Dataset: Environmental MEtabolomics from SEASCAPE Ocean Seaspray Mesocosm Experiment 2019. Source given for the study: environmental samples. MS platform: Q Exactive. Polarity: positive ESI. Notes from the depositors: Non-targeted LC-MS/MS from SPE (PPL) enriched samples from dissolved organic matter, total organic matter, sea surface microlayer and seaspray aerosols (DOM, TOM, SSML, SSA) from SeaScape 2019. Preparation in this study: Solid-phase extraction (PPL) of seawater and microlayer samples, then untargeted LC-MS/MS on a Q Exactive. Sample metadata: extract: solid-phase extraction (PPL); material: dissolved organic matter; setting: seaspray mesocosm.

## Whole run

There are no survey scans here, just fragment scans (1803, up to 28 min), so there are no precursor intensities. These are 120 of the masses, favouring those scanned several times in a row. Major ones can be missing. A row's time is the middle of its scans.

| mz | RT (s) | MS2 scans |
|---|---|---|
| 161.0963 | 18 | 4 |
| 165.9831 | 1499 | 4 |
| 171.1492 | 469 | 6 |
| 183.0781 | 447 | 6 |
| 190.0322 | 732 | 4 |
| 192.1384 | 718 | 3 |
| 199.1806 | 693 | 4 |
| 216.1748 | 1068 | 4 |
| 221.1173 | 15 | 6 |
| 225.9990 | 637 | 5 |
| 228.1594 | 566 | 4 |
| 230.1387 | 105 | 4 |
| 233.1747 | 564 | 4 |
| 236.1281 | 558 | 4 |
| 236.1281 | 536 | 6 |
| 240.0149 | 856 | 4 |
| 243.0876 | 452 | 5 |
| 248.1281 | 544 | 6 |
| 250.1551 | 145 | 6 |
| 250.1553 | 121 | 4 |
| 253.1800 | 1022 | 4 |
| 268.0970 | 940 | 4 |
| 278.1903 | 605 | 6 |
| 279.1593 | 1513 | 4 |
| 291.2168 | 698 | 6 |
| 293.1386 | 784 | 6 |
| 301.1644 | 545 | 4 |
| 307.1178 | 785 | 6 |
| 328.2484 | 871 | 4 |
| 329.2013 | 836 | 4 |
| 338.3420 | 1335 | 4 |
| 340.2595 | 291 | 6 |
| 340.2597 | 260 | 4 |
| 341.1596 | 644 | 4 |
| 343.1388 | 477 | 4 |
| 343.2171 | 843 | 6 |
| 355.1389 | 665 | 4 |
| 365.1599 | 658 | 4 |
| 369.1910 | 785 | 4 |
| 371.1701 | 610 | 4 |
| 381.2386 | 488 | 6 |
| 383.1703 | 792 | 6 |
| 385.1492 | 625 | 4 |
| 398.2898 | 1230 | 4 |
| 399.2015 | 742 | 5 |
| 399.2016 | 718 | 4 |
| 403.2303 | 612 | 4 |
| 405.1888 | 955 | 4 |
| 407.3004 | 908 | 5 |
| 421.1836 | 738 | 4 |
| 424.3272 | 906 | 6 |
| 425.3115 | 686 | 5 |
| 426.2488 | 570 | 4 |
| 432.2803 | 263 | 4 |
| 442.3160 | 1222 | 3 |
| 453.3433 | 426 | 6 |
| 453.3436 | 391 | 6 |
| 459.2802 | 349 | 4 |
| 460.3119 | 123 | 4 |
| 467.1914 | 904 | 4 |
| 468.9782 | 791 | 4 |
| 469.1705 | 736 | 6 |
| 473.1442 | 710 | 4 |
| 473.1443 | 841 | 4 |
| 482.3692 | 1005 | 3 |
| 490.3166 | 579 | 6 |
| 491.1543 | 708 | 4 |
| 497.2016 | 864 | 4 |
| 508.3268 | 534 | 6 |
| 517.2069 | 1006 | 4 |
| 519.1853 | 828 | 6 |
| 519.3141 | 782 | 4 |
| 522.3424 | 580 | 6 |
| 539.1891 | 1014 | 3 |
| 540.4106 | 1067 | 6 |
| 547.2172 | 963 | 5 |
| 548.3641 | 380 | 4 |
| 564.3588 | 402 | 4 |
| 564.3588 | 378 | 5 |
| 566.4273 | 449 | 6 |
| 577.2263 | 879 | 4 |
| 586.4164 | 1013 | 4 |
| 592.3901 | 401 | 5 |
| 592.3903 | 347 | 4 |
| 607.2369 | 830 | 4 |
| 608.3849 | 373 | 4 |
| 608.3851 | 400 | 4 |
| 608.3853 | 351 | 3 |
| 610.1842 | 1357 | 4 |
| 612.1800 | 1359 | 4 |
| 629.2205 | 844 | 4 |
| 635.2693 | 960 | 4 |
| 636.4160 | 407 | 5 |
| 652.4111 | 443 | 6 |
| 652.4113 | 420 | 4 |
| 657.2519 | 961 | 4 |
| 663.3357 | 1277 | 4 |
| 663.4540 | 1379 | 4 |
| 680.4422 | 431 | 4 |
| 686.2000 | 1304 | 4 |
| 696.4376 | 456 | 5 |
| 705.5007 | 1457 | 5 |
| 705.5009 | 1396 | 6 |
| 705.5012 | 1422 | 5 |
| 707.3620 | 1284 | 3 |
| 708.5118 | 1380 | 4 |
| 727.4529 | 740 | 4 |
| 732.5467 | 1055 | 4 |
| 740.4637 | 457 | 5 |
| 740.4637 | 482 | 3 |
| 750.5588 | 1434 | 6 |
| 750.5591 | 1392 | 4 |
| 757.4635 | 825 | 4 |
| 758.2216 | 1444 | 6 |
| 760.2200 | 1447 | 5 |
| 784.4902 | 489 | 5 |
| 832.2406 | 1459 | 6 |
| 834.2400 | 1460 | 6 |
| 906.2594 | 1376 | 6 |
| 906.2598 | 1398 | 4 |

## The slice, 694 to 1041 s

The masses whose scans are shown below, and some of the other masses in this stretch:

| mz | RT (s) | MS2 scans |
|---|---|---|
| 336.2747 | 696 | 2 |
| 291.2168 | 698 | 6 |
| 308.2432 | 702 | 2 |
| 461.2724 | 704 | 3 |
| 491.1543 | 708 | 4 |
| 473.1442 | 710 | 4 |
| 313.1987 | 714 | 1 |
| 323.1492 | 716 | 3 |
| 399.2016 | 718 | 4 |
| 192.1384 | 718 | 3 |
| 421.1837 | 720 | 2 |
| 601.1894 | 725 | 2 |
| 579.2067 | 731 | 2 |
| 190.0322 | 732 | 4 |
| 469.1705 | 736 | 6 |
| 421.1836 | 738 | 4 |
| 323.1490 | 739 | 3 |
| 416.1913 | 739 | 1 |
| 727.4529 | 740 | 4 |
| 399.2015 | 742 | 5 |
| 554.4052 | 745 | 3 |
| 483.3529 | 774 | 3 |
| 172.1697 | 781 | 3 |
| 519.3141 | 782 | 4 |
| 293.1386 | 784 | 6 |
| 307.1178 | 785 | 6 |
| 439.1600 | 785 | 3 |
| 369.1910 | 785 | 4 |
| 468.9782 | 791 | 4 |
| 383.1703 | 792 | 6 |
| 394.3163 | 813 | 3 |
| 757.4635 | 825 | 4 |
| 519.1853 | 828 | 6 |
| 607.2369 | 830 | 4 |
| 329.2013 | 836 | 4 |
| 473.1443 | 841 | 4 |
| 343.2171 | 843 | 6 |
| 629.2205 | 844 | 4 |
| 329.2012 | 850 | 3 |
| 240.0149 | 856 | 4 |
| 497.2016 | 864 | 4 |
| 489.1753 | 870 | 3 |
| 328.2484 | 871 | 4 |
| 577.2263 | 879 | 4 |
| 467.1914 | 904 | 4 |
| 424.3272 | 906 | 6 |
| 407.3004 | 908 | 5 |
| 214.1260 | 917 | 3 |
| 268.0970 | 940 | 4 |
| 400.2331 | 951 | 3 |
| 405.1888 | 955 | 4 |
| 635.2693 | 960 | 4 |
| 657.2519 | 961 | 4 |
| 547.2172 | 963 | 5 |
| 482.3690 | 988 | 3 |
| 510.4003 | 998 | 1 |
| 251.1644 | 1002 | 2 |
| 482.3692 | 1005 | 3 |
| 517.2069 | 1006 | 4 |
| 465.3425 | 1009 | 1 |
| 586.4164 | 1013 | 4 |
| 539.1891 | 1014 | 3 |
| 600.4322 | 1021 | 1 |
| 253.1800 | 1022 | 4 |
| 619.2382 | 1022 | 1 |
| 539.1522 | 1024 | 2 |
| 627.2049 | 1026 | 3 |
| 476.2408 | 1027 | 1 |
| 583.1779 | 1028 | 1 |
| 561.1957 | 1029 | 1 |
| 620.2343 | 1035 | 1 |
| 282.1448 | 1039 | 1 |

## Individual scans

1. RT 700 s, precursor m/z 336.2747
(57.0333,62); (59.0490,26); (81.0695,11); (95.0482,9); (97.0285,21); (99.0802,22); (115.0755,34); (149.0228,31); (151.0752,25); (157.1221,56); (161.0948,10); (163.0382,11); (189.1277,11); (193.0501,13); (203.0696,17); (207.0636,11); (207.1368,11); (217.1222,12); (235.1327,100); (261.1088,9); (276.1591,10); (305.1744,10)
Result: Ion C17H38NO5+, likely [M+NH4]+ of C17H34O5; structure open. Estimated probability 0.80.
Assigned peaks:
157.1221: C9H17O2+
151.0752: C9H11O2+
115.0755: C6H11O2+
99.0802: C6H11O+
97.0285: C5H5O2+
95.0482: C6H7O+
81.0695: C6H9+
59.0490: C3H7O+
57.0333: C3H5O+

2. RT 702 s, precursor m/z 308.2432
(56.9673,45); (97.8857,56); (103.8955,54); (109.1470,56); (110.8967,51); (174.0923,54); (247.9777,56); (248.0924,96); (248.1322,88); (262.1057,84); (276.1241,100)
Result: Tentative composition C15H34NO5+. Another ion of the same compound would help confirm this.

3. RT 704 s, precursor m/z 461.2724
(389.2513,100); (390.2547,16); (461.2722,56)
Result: Ion C21H42NaO9+, likely [M+Na]+ of C21H42O9; structure open. Estimated probability 0.78.
Assigned peaks:
461.2722: C21H42NaO9+ (precursor)
389.2513: C18H38NaO7+ (loss of C3H4O2)
Ranked candidates for C21H42O9 [M+Na]+:
CC(O)COC(C)COC(C)COC(C)COC(C)COC(C)COCCC(=O)O 0.24
CC(O)COC(C)COC(C)COC(C)COC(C)COC(C)COC(C)C(=O)O (in silico) 0.11
none of these 0.65

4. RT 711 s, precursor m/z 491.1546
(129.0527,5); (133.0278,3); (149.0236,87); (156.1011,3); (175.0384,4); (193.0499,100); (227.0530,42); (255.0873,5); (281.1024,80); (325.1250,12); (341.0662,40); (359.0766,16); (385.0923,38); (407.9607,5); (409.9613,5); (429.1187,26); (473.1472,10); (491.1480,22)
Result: Tentatively O=C(OCCO)c1ccc(C(=O)OCCOC(=O)c2ccc(C(=O)OCCOCCO)cc2)cc1 or a related isomer (C24H26O11, [M+H]+). Estimated probability 0.51. Class: Carboxylic acids and derivatives. A better scan would help confirm this.
Assigned peaks:
429.1187: C22H21O9+ (loss of C2H6O2)
385.0923: C20H17O8+ (loss of C4H10O3)
359.0766: C18H15O8+ (loss of C6H12O3)
341.0662: C18H13O7+ (loss of C6H14O4)
281.1024: C14H17O6+
193.0499: C10H9O4+
175.0384: C10H7O3+
149.0236: C8H5O3+
Ranked candidates for C24H26O11 [M+H]+:
O=C(OCCO)c1ccc(C(=O)OCCOC(=O)c2ccc(C(=O)OCCOCCO)cc2)cc1 0.22
none of these 0.78

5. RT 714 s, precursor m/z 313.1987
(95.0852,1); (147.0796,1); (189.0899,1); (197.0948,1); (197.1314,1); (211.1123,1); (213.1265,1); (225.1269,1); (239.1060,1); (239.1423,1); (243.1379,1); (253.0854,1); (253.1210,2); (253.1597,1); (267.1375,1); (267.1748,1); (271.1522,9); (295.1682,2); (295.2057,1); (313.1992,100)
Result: Composition C15H30NaO5+; not identified further. Another ion of the same compound would help confirm this.

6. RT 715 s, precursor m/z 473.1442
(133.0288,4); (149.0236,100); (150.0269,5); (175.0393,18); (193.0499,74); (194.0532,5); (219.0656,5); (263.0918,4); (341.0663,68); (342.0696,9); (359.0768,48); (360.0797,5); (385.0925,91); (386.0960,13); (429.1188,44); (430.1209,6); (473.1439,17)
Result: Comes out with scan 4, and the two masses fit one molecule, C24H26O11, as [M+H]+ there and [M+H-H2O]+ here. Going by this scan only: Tentatively O=C1OCCOCCOC(=O)c2cccc(c2)C(=O)OCCOCCOC(=O)c2cccc1c2 or a related isomer (C24H24O10, [M+H]+). Estimated probability 0.52. Class: Carboxylic acids and derivatives.
Assigned peaks:
473.1439: C24H25O10+ (precursor)
429.1188: C22H21O9+ (loss of C2H4O)
385.0925: C20H17O8+ (loss of C4H8O2)
359.0768: C18H15O8+ (loss of C6H10O2)
341.0663: C18H13O7+ (loss of C6H12O3)
263.0918: C14H15O5+
219.0656: C12H11O4+
193.0499: C10H9O4+
175.0393: C10H7O3+
149.0236: C8H5O3+

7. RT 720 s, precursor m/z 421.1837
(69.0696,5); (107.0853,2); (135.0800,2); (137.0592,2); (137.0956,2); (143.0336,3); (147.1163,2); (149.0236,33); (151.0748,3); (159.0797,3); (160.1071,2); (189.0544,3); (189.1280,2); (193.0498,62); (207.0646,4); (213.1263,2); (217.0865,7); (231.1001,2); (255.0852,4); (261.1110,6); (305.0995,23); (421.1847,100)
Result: Ion C20H30NaO8+, likely [M+Na]+ of C20H30O8; structure open. Estimated probability 0.81. Class: Benzene and substituted derivatives.
Assigned peaks:
421.1847: C20H30NaO8+ (precursor)
305.0995: C14H18NaO6+ (loss of C6H12O2)
261.1110: C15H17O4+
255.0852: C12H15O6+ (loss of C8H15NaO2)
217.0865: C13H13O3+
207.0646: C11H11O4+
193.0498: C10H9O4+
189.0544: C11H9O3+
159.0797: C11H11O+
151.0748: C9H11O2+
149.0236: C8H5O3+
143.0336: C6H7O4+
137.0592: C8H9O2+
69.0696: C5H9+
Ranked candidates for C20H30O8 [M+Na]+:
bis[2-(2-ethoxyethoxy)ethyl] benzene-1,2-dicarboxylate, CCOCCOCCOC(=O)c1ccccc1C(=O)OCCOCCOCC 0.16
bis[2-(2-ethoxyethoxy)ethyl] benzene-1,3-dicarboxylate, CCOCCOCCOC(=O)c1cccc(C(=O)OCCOCCOCC)c1 0.09
bis[2-(2-ethoxyethoxy)ethyl] benzene-1,4-dicarboxylate, CCOCCOCCOC(=O)c1ccc(C(=O)OCCOCCOCC)cc1 0.08
bis[1-(1-ethoxyethoxy)ethyl] benzene-1,4-dicarboxylate, CCOC(C)OC(C)OC(=O)c1ccc(C(=O)OC(C)OC(C)OCC)cc1 0.05
bis[2,2-bis(hydroxymethyl)butyl] benzene-1,4-dicarboxylate, CCC(CO)(CO)COC(=O)c1ccc(C(=O)OCC(CC)(CO)CO)cc1 0.04
none of these 0.58

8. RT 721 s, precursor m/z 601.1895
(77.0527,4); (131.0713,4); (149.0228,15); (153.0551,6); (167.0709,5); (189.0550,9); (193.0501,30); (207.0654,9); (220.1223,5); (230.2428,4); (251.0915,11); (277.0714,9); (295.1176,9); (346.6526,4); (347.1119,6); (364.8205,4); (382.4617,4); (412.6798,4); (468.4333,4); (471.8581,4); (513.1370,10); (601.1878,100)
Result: Tentative composition C28H34NaO13+. Estimated probability 0.69.
Assigned peaks:
601.1878: C28H34NaO13+ (precursor)
513.1370: C24H26NaO11+ (loss of C4H8O2)
347.1119: C18H19O7+
295.1176: C15H19O6+
277.0714: C14H13O6+
251.0915: C13H15O5+
207.0654: C11H11O4+
193.0501: C10H9O4+
189.0550: C11H9O3+
167.0709: C9H11O3+
153.0551: C8H9O3+
149.0228: C8H5O3+
Ranked candidates for C28H34O13 [M+Na]+:
O=C(OCCOCCO)c1ccc(C(=O)OCCOCCOC(=O)c2ccc(C(=O)OCCOCCO)cc2)cc1 (in silico) 0.09
O=C(OCCOCCO)c1ccccc1C(=O)OCCOCCOC(=O)c1ccccc1C(=O)OCCOCCO 0.05
none of these 0.86

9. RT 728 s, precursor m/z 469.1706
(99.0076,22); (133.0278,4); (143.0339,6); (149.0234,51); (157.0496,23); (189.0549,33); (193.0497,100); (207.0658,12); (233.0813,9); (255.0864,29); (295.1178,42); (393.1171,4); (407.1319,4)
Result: Ion C22H29O11+, likely [M+H]+ of C22H28O11; structure open. Estimated probability 0.85.
Assigned peaks:
393.1171: C19H21O9+ (loss of C3H8O2)
295.1178: C15H19O6+ (loss of C7H10O5)
255.0864: C12H15O6+
233.0813: C13H13O4+
207.0658: C11H11O4+
193.0497: C10H9O4+
189.0549: C11H9O3+
157.0496: C7H9O4+
149.0234: C8H5O3+
143.0339: C6H7O4+
99.0076: C4H3O3+

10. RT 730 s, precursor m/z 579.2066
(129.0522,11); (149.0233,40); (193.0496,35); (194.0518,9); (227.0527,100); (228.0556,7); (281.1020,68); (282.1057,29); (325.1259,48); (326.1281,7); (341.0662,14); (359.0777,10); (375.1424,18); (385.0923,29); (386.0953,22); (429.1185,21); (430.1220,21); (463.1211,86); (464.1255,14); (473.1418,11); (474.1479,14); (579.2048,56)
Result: Tentative composition C26H36NaO13+. A better scan would help confirm this. Estimated probability 0.74.
Assigned peaks:
579.2048: C26H36NaO13+ (precursor)
474.1479: C22H27NaO10+•
473.1418: C22H26NaO10+ (loss of C4H10O3)
463.1211: C20H24NaO11+ (loss of C6H12O2)
430.1220: C20H23NaO9+•
375.1424: C20H23O7+
325.1259: C14H22NaO7+
281.1020: C14H17O6+
227.0527: C8H12NaO6+
193.0496: C10H9O4+
149.0233: C8H5O3+
129.0522: C4H10NaO3+

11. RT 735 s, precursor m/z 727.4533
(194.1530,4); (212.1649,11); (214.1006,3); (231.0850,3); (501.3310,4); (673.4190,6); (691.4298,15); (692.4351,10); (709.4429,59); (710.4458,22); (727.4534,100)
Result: Ion C41H63N2O9+, likely [M+H]+ of C41H62N2O9; structure open. Estimated probability 0.76.
Assigned peaks:
727.4534: C41H63N2O9+ (precursor)
709.4429: C41H61N2O8+ (loss of H2O)
691.4298: C41H59N2O7+ (loss of 2 H2O)
673.4190: C41H57N2O6+ (loss of 3 H2O)
501.3310: C29H45N2O5+
212.1649: C12H22NO2+
194.1530: C12H20NO+

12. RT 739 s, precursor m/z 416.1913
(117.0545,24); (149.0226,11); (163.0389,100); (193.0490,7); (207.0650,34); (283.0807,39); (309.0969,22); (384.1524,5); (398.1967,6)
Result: Ion C19H30NO9+, likely [M+NH4]+ of C19H26O9; structure open. Estimated probability 0.86. Class: Benzene and substituted derivatives.
Assigned peaks:
283.0807: C13H15O7+ (loss of C6H15NO2)
207.0650: C11H11O4+
193.0490: C10H9O4+
163.0389: C9H7O3+
149.0226: C8H5O3+
117.0545: C5H9O3+

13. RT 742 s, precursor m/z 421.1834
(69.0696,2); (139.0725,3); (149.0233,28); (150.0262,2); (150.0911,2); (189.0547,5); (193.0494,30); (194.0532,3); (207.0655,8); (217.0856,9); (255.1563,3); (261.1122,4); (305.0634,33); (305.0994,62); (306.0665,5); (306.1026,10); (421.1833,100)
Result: Ion C20H30NaO8+, likely [M+Na]+ of C20H30O8; structure open. Estimated probability 0.84. Class: Benzene and substituted derivatives.
Assigned peaks:
421.1833: C20H30NaO8+ (precursor)
305.0994: C14H18NaO6+ (loss of C6H12O2)
305.0634: C13H14NaO7+ (loss of C7H16O)
261.1122: C15H17O4+
255.1563: C12H24NaO4+ (loss of C8H6O4)
217.0856: C13H13O3+
207.0655: C11H11O4+
193.0494: C10H9O4+
189.0547: C11H9O3+
149.0233: C8H5O3+
139.0725: C6H12NaO2+
Ranked candidates for C20H30O8 [M+Na]+:
bis[2-(2-ethoxyethoxy)ethyl] benzene-1,2-dicarboxylate, CCOCCOCCOC(=O)c1ccccc1C(=O)OCCOCCOCC 0.17
bis[2-(2-ethoxyethoxy)ethyl] benzene-1,3-dicarboxylate, CCOCCOCCOC(=O)c1cccc(C(=O)OCCOCCOCC)c1 0.09
bis[2-(2-ethoxyethoxy)ethyl] benzene-1,4-dicarboxylate, CCOCCOCCOC(=O)c1ccc(C(=O)OCCOCCOCC)cc1 0.08
bis[1-(1-ethoxyethoxy)ethyl] benzene-1,4-dicarboxylate, CCOC(C)OC(C)OC(=O)c1ccc(C(=O)OC(C)OC(C)OCC)cc1 0.05
bis[2,2-bis(hydroxymethyl)butyl] benzene-1,4-dicarboxylate, CCC(CO)(CO)COC(=O)c1ccc(C(=O)OCC(CC)(CO)CO)cc1 0.04
none of these 0.57

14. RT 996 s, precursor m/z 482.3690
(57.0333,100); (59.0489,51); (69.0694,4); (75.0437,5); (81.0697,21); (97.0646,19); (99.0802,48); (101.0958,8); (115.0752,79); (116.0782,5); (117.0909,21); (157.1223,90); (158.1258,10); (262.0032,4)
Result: Ion C24H52NO8+, likely [M+NH4]+ of C24H48O8; structure open. Estimated probability 0.88. Class: Organooxygen compounds.
Assigned peaks:
157.1223: C9H17O2+
117.0909: C6H13O2+
115.0752: C6H11O2+
101.0958: C6H13O+
99.0802: C6H11O+
97.0646: C6H9O+
81.0697: C6H9+
75.0437: C3H7O2+
59.0489: C3H7O+
57.0333: C3H5O+
Ranked candidates for C24H48O8 [M+NH4]+:
C=CCOCC(C)OCC(C)OCC(C)OCC(C)OCC(C)OCC(C)OCC(C)O (in silico) 0.22
none of these 0.78

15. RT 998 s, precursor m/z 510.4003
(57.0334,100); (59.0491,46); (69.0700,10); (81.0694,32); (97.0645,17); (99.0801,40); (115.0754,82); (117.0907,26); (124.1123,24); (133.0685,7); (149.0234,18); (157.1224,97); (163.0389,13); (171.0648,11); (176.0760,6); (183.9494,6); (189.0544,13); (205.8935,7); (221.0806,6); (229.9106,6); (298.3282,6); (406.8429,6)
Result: Tentative composition C26H56NO8+. Estimated probability 0.74. Class: Organooxygen compounds.
Assigned peaks:
171.0648: C8H11O4+
163.0389: C9H7O3+
157.1224: C9H17O2+
149.0234: C8H5O3+
117.0907: C6H13O2+
115.0754: C6H11O2+
99.0801: C6H11O+
97.0645: C6H9O+
81.0694: C6H9+
69.0700: C5H9+
59.0491: C3H7O+
57.0334: C3H5O+

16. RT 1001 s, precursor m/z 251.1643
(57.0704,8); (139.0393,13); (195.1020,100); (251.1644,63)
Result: [M+H]+ of C15H22O3; best candidate, uncertain: 3,5-Di-Tert-Butyl-4-Hydroxybenzoic Acid, CC(C)(C)c1cc(C(=O)O)cc(C(C)(C)C)c1O. Estimated probability 0.57. Class: Benzene and substituted derivatives.
Assigned peaks:
251.1644: C15H23O3+ (precursor)
195.1020: C11H15O3+ (loss of C4H8)
139.0393: C7H7O3+ (loss of C8H16)
57.0704: C4H9+ (loss of C11H14O3)
Ranked candidates for C15H22O3 [M+H]+:
3,5-Di-Tert-Butyl-4-Hydroxybenzoic Acid, CC(C)(C)c1cc(C(=O)O)cc(C(C)(C)C)c1O 0.57
none of these 0.43

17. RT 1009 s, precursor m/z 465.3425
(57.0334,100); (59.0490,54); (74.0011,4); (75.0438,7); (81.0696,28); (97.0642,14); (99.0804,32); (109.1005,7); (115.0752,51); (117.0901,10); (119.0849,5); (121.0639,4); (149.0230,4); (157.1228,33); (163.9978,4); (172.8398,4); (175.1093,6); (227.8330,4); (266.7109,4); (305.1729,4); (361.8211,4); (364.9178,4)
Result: Ion C24H49O8+, likely [M+H]+ of C24H48O8; structure open. Estimated probability 0.87. Class: Organooxygen compounds.
Assigned peaks:
157.1228: C9H17O2+
149.0230: C8H5O3+
121.0639: C8H9O+
119.0849: C9H11+
117.0901: C6H13O2+
115.0752: C6H11O2+
109.1005: C8H13+
99.0804: C6H11O+
97.0642: C6H9O+
81.0696: C6H9+
75.0438: C3H7O2+
59.0490: C3H7O+
57.0334: C3H5O+
Ranked candidates:
C=CCOCC(C)OCC(C)OCC(C)OCC(C)OCC(C)OCC(C)OCC(C)O as [M+H]+ (in silico) 0.16
PPG (8), CC(O)COC(C)COC(C)COC(C)COC(C)COC(C)COC(C)COC(C)CO as [M+H-H2O]+ 0.10
none of these 0.74

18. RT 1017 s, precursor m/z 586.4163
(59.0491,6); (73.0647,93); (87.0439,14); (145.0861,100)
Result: Ion C28H60NO11+, likely [M+NH4]+ of C28H56O11; structure open. Estimated probability 0.77.
Assigned peaks:
145.0861: C7H13O3+
87.0439: C4H7O2+
73.0647: C4H9O+
59.0491: C3H7O+

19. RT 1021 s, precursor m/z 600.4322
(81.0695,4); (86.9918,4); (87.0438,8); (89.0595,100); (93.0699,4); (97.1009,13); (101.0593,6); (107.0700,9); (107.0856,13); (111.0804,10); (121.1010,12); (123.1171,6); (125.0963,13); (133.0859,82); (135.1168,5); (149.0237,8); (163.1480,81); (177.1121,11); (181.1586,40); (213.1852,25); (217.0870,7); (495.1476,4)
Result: Low-mass fragments fit 163.1480 C12H19+, 133.0859 C6H13O3+, 125.0963 C8H13O+, 123.1171 C9H15+, 121.1010 C9H13+, 111.0804 C7H11O+, 107.0856 C8H11+, 107.0700 C4H11O3+, 101.0593 C5H9O2+, 97.1009 C7H13+, 89.0595 C4H9O2+, 87.0438 C4H7O2+. Candidate ion formulas, none certain: C29H62NO11+ 0.48.

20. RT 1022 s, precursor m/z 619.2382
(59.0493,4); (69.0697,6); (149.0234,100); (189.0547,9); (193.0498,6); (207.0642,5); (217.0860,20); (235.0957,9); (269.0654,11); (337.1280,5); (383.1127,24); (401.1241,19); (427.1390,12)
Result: Tentative composition C31H39O13+. Estimated probability 0.76.
Assigned peaks:
427.1390: C23H23O8+ (loss of C8H16O5)
383.1127: C21H19O7+
337.1280: C17H21O7+
269.0654: C12H13O7+
235.0957: C13H15O4+
217.0860: C13H13O3+
207.0642: C11H11O4+
193.0498: C10H9O4+
189.0547: C11H9O3+
149.0234: C8H5O3+
69.0697: C5H9+

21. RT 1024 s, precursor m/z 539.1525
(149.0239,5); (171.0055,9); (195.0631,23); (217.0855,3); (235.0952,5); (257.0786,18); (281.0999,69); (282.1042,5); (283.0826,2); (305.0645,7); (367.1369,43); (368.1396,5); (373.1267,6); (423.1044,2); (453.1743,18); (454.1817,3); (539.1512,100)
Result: Ion C26H28NaO11+, likely [M+Na]+ of C26H28O11; structure open. Estimated probability 0.85.
Assigned peaks:
539.1512: C26H28NaO11+ (precursor)
305.0645: C15H13O7+
281.0999: C12H18NaO6+
257.0786: C13H14NaO4+
195.0631: C8H12NaO4+
149.0239: C8H5O3+
Ranked candidates for C26H28O11 [M+Na]+:
O=C1OCCOCCOCCOC(=O)c2ccccc2C(=O)OCCOCCOC(=O)c2ccccc21 (in silico) 0.10
none of these 0.90

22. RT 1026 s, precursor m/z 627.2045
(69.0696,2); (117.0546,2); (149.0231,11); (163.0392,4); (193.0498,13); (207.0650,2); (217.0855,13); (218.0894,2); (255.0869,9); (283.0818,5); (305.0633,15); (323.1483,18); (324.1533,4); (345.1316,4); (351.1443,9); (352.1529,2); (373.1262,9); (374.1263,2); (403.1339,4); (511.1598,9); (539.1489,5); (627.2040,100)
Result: Ion C30H36NaO13+, likely [M+Na]+ of C30H36O13; structure open. Estimated probability 0.81.
Assigned peaks:
627.2040: C30H36NaO13+ (precursor)
511.1598: C27H27O10+
373.1262: C18H22NaO7+
351.1443: C18H23O7+
323.1483: C17H23O6+
305.0633: C13H14NaO7+
283.0818: C13H15O7+
255.0869: C12H15O6+
217.0855: C13H13O3+
207.0650: C11H11O4+
193.0498: C10H9O4+
163.0392: C9H7O3+
149.0231: C8H5O3+
117.0546: C5H9O3+
69.0696: C5H9+

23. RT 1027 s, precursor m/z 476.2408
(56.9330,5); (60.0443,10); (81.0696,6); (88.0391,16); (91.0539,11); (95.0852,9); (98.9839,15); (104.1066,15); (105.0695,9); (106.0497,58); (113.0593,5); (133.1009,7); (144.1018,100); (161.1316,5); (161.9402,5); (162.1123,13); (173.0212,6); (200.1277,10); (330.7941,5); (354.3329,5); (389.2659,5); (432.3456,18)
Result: Candidate ion formulas, none certain: C22H39NO8P+ 0.58. The first would be C22H38NO8P as [M+H]+. Under C22H39NO8P+: fragments: 200.1277 C10H18NO3+, 173.0212 C3H10O6P+, 162.1123 C7H16NO3+, 161.1316 C12H17+, 144.1018 C7H14NO2+, 133.1009 C10H13+, 113.0593 C6H9O2+, 106.0497 C3H8NO3+, 105.0695 C8H9+, 104.1066 C5H14NO+, 98.9839 H4O4P+, 95.0852 C7H11+, 91.0539 C7H7+, 88.0391 C3H6NO2+, 81.0696 C6H9+, 60.0443 C2H6NO+.

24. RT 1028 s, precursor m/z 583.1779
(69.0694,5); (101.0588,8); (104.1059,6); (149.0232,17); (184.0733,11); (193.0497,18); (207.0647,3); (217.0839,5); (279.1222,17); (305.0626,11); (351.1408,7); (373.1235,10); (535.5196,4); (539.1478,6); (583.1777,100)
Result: Low-mass fragments fit 69.0694 C5H9+.

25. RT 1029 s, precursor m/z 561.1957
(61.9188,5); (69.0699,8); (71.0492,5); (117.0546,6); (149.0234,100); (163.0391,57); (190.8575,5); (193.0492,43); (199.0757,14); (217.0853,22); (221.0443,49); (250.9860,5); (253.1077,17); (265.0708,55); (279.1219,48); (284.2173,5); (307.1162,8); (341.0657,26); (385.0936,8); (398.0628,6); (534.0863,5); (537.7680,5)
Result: Ion C28H33O12+, likely [M+H]+ of C28H32O12; structure open. Estimated probability 0.88. Class: Carboxylic acids and derivatives.
Assigned peaks:
341.0657: C18H13O7+
279.1219: C15H19O5+
265.0708: C13H13O6+
253.1077: C13H17O5+
221.0443: C11H9O5+
217.0853: C13H13O3+
199.0757: C13H11O2+
193.0492: C10H9O4+
163.0391: C9H7O3+
149.0234: C8H5O3+
117.0546: C5H9O3+
71.0492: C4H7O+
69.0699: C5H9+

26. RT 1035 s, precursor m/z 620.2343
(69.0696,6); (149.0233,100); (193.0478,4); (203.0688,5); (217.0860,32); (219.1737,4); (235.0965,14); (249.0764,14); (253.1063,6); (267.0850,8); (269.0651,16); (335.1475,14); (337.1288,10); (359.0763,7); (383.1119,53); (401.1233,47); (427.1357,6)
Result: Ion C30H38NO13+, likely [M+NH4]+ of C30H34O13; structure open. Estimated probability 0.87.
Assigned peaks:
401.1233: C21H21O8+
383.1119: C21H19O7+
359.0763: C18H15O8+
337.1288: C17H21O7+
269.0651: C12H13O7+
253.1063: C13H17O5+
249.0764: C13H13O5+
235.0965: C13H15O4+
219.1737: C15H23O+
217.0860: C13H13O3+
149.0233: C8H5O3+
69.0696: C5H9+

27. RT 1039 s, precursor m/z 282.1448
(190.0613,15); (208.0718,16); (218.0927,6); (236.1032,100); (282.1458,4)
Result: [M+H]+ of C13H19N3O4; best candidate, uncertain: CCOC(=O)C(=CNc1cc(C)nn1C)C(=O)OCC. Estimated probability 0.52.
Assigned peaks:
282.1458: C13H20N3O4+ (precursor)
236.1032: C11H14N3O3+ (loss of C2H6O)
218.0927: C11H12N3O2+
208.0718: C9H10N3O3+ (loss of C4H10O)
190.0613: C11H10O3+•
Ranked candidates for C13H19N3O4 [M+H]+:
CCOC(=O)C(=CNc1cc(C)nn1C)C(=O)OCC 0.52
CCOC(=O)C(=CNc1ccnn1CC)C(=O)OCC 0.06
CCOC(=O)Nc1cc(NC(=O)OCC)c(C)nc1C 0.05
none of these 0.37

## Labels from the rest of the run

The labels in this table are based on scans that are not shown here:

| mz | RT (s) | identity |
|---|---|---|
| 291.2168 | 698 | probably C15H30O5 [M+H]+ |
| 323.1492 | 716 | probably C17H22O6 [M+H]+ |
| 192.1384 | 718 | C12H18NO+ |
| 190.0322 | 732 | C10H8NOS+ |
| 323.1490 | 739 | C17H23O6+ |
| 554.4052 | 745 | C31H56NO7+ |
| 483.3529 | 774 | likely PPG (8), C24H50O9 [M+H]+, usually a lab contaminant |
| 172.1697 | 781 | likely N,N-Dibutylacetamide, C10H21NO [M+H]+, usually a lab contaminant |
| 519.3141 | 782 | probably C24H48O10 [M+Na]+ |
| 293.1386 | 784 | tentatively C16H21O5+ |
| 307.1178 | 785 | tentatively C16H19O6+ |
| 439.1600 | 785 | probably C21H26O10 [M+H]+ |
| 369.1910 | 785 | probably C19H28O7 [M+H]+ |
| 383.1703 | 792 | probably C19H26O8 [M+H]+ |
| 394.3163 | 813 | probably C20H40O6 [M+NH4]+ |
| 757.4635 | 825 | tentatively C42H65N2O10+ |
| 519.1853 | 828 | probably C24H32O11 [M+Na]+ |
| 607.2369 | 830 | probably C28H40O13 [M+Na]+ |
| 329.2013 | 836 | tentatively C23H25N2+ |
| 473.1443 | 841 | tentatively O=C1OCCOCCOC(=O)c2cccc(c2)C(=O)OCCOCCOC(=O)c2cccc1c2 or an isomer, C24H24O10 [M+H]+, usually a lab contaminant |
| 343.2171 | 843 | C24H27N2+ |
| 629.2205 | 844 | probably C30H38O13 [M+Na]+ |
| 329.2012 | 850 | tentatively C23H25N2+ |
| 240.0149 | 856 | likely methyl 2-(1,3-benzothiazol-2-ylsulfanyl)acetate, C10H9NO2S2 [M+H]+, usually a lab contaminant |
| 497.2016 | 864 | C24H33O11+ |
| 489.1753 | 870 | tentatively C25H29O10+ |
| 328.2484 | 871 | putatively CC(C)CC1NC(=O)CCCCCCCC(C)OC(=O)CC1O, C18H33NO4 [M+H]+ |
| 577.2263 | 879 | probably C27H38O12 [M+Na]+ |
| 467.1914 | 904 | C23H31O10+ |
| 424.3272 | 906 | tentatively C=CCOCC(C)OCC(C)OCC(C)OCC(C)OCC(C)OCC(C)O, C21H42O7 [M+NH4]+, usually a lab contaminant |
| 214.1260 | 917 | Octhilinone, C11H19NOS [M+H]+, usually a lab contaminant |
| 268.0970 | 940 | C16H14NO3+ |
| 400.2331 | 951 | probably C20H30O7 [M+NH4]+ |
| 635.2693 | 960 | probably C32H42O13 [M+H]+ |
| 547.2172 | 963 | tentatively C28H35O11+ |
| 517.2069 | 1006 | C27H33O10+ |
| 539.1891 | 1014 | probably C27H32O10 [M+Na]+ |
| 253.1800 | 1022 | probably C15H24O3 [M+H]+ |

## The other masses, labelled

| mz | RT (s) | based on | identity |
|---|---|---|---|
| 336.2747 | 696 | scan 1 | probably C17H34O5 [M+NH4]+ |
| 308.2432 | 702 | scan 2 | tentatively C15H34NO5+ |
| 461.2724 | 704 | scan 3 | probably C21H42O9 [M+Na]+ |
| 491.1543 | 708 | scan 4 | tentatively O=C(OCCO)c1ccc(C(=O)OCCOC(=O)c2ccc(C(=O)OCCOCCO)cc2)cc1 or an isomer, C24H26O11 [M+H]+, usually a lab contaminant |
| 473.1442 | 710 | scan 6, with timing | tentatively O=C1OCCOCCOC(=O)c2cccc(c2)C(=O)OCCOCCOC(=O)c2cccc1c2 or an isomer, C24H24O10 [M+H]+, usually a lab contaminant, though it may just be [M+H-H2O]+ of the molecule that gives 491.1543 (C24H26O11), usually a lab contaminant |
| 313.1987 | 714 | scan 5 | probably C15H30NaO5+ |
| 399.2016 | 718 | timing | probably [M+H]+ of the molecule that gives 421.1837 (C20H30O8) |
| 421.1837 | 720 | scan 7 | probably C20H30O8 [M+Na]+ |
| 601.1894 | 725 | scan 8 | tentatively C28H34NaO13+ |
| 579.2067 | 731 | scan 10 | tentatively C26H36NaO13+ |
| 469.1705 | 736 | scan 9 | probably C22H28O11 [M+H]+ |
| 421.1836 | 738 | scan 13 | probably C20H30O8 [M+Na]+ |
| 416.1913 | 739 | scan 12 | probably C19H26O9 [M+NH4]+ |
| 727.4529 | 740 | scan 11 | probably C41H62N2O9 [M+H]+ |
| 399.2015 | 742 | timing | probably [M+H]+ of the molecule that gives 421.1836 (C20H30O8) |
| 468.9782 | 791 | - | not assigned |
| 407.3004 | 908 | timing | probably [M+H]+ of the molecule that gives 424.3272 (tentatively C=CCOCC(C)OCC(C)OCC(C)OCC(C)OCC(C)OCC(C)O), usually a lab contaminant |
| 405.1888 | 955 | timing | probably [M+Na]+ of the molecule that gives 400.2331 (C20H30O7) |
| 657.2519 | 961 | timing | probably [M+Na]+ of the molecule that gives 635.2693 (C32H42O13) |
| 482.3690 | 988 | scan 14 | probably C24H48O8 [M+NH4]+ |
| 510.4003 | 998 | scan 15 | tentatively C26H56NO8+ |
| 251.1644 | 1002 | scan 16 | tentatively 3,5-Di-Tert-Butyl-4-Hydroxybenzoic Acid, C15H22O3 [M+H]+, usually a lab contaminant |
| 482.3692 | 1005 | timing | probably [M+NH4]+ of the molecule that gives 465.3425 (C24H48O8) |
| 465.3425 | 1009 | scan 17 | probably C24H48O8 [M+H]+ |
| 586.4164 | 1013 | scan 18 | probably C28H56O11 [M+NH4]+ |
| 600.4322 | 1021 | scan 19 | not assigned |
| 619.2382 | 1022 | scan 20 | tentatively C31H39O13+ |
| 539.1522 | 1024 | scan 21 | probably C26H28O11 [M+Na]+ |
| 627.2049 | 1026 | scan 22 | probably C30H36O13 [M+Na]+ |
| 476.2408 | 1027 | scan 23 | not assigned |
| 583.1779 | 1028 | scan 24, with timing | probably [M+Na]+ of the molecule that gives 561.1957 (C28H32O12) |
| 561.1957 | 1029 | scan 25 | probably C28H32O12 [M+H]+ |
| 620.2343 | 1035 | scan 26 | probably C30H34O13 [M+NH4]+ |
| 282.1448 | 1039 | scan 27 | tentatively CCOC(=O)C(=CNc1cc(C)nn1C)C(=O)OCC, C13H19N3O4 [M+H]+ |

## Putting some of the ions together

- At 720 s, 2 masses probably come from one molecule, C20H30O8: 421.1837 [M+Na]+ and 399.2016 [M+H]+.
- At 738 s, 2 masses probably come from one molecule, C20H30O8: 421.1836 [M+Na]+ and 399.2015 [M+H]+.
- At 906 s, 2 masses probably come from one molecule, tentatively C=CCOCC(C)OCC(C)OCC(C)OCC(C)OCC(C)OCC(C)O (C21H42O7), usually a lab contaminant: 424.3272 [M+NH4]+ and 407.3004 [M+H]+.
- At 951 s, 2 masses probably come from one molecule, C20H30O7: 400.2331 [M+NH4]+ and 405.1888 [M+Na]+.
- At 960 s, 2 masses probably come from one molecule, C32H42O13: 635.2693 [M+H]+ and 657.2519 [M+Na]+.
- At 1009 s, 2 masses probably come from one molecule, C24H48O8: 465.3425 [M+H]+ and 482.3692 [M+NH4]+.
- At 1029 s, 2 masses probably come from one molecule, C28H32O12: 561.1957 [M+H]+ and 583.1779 [M+Na]+.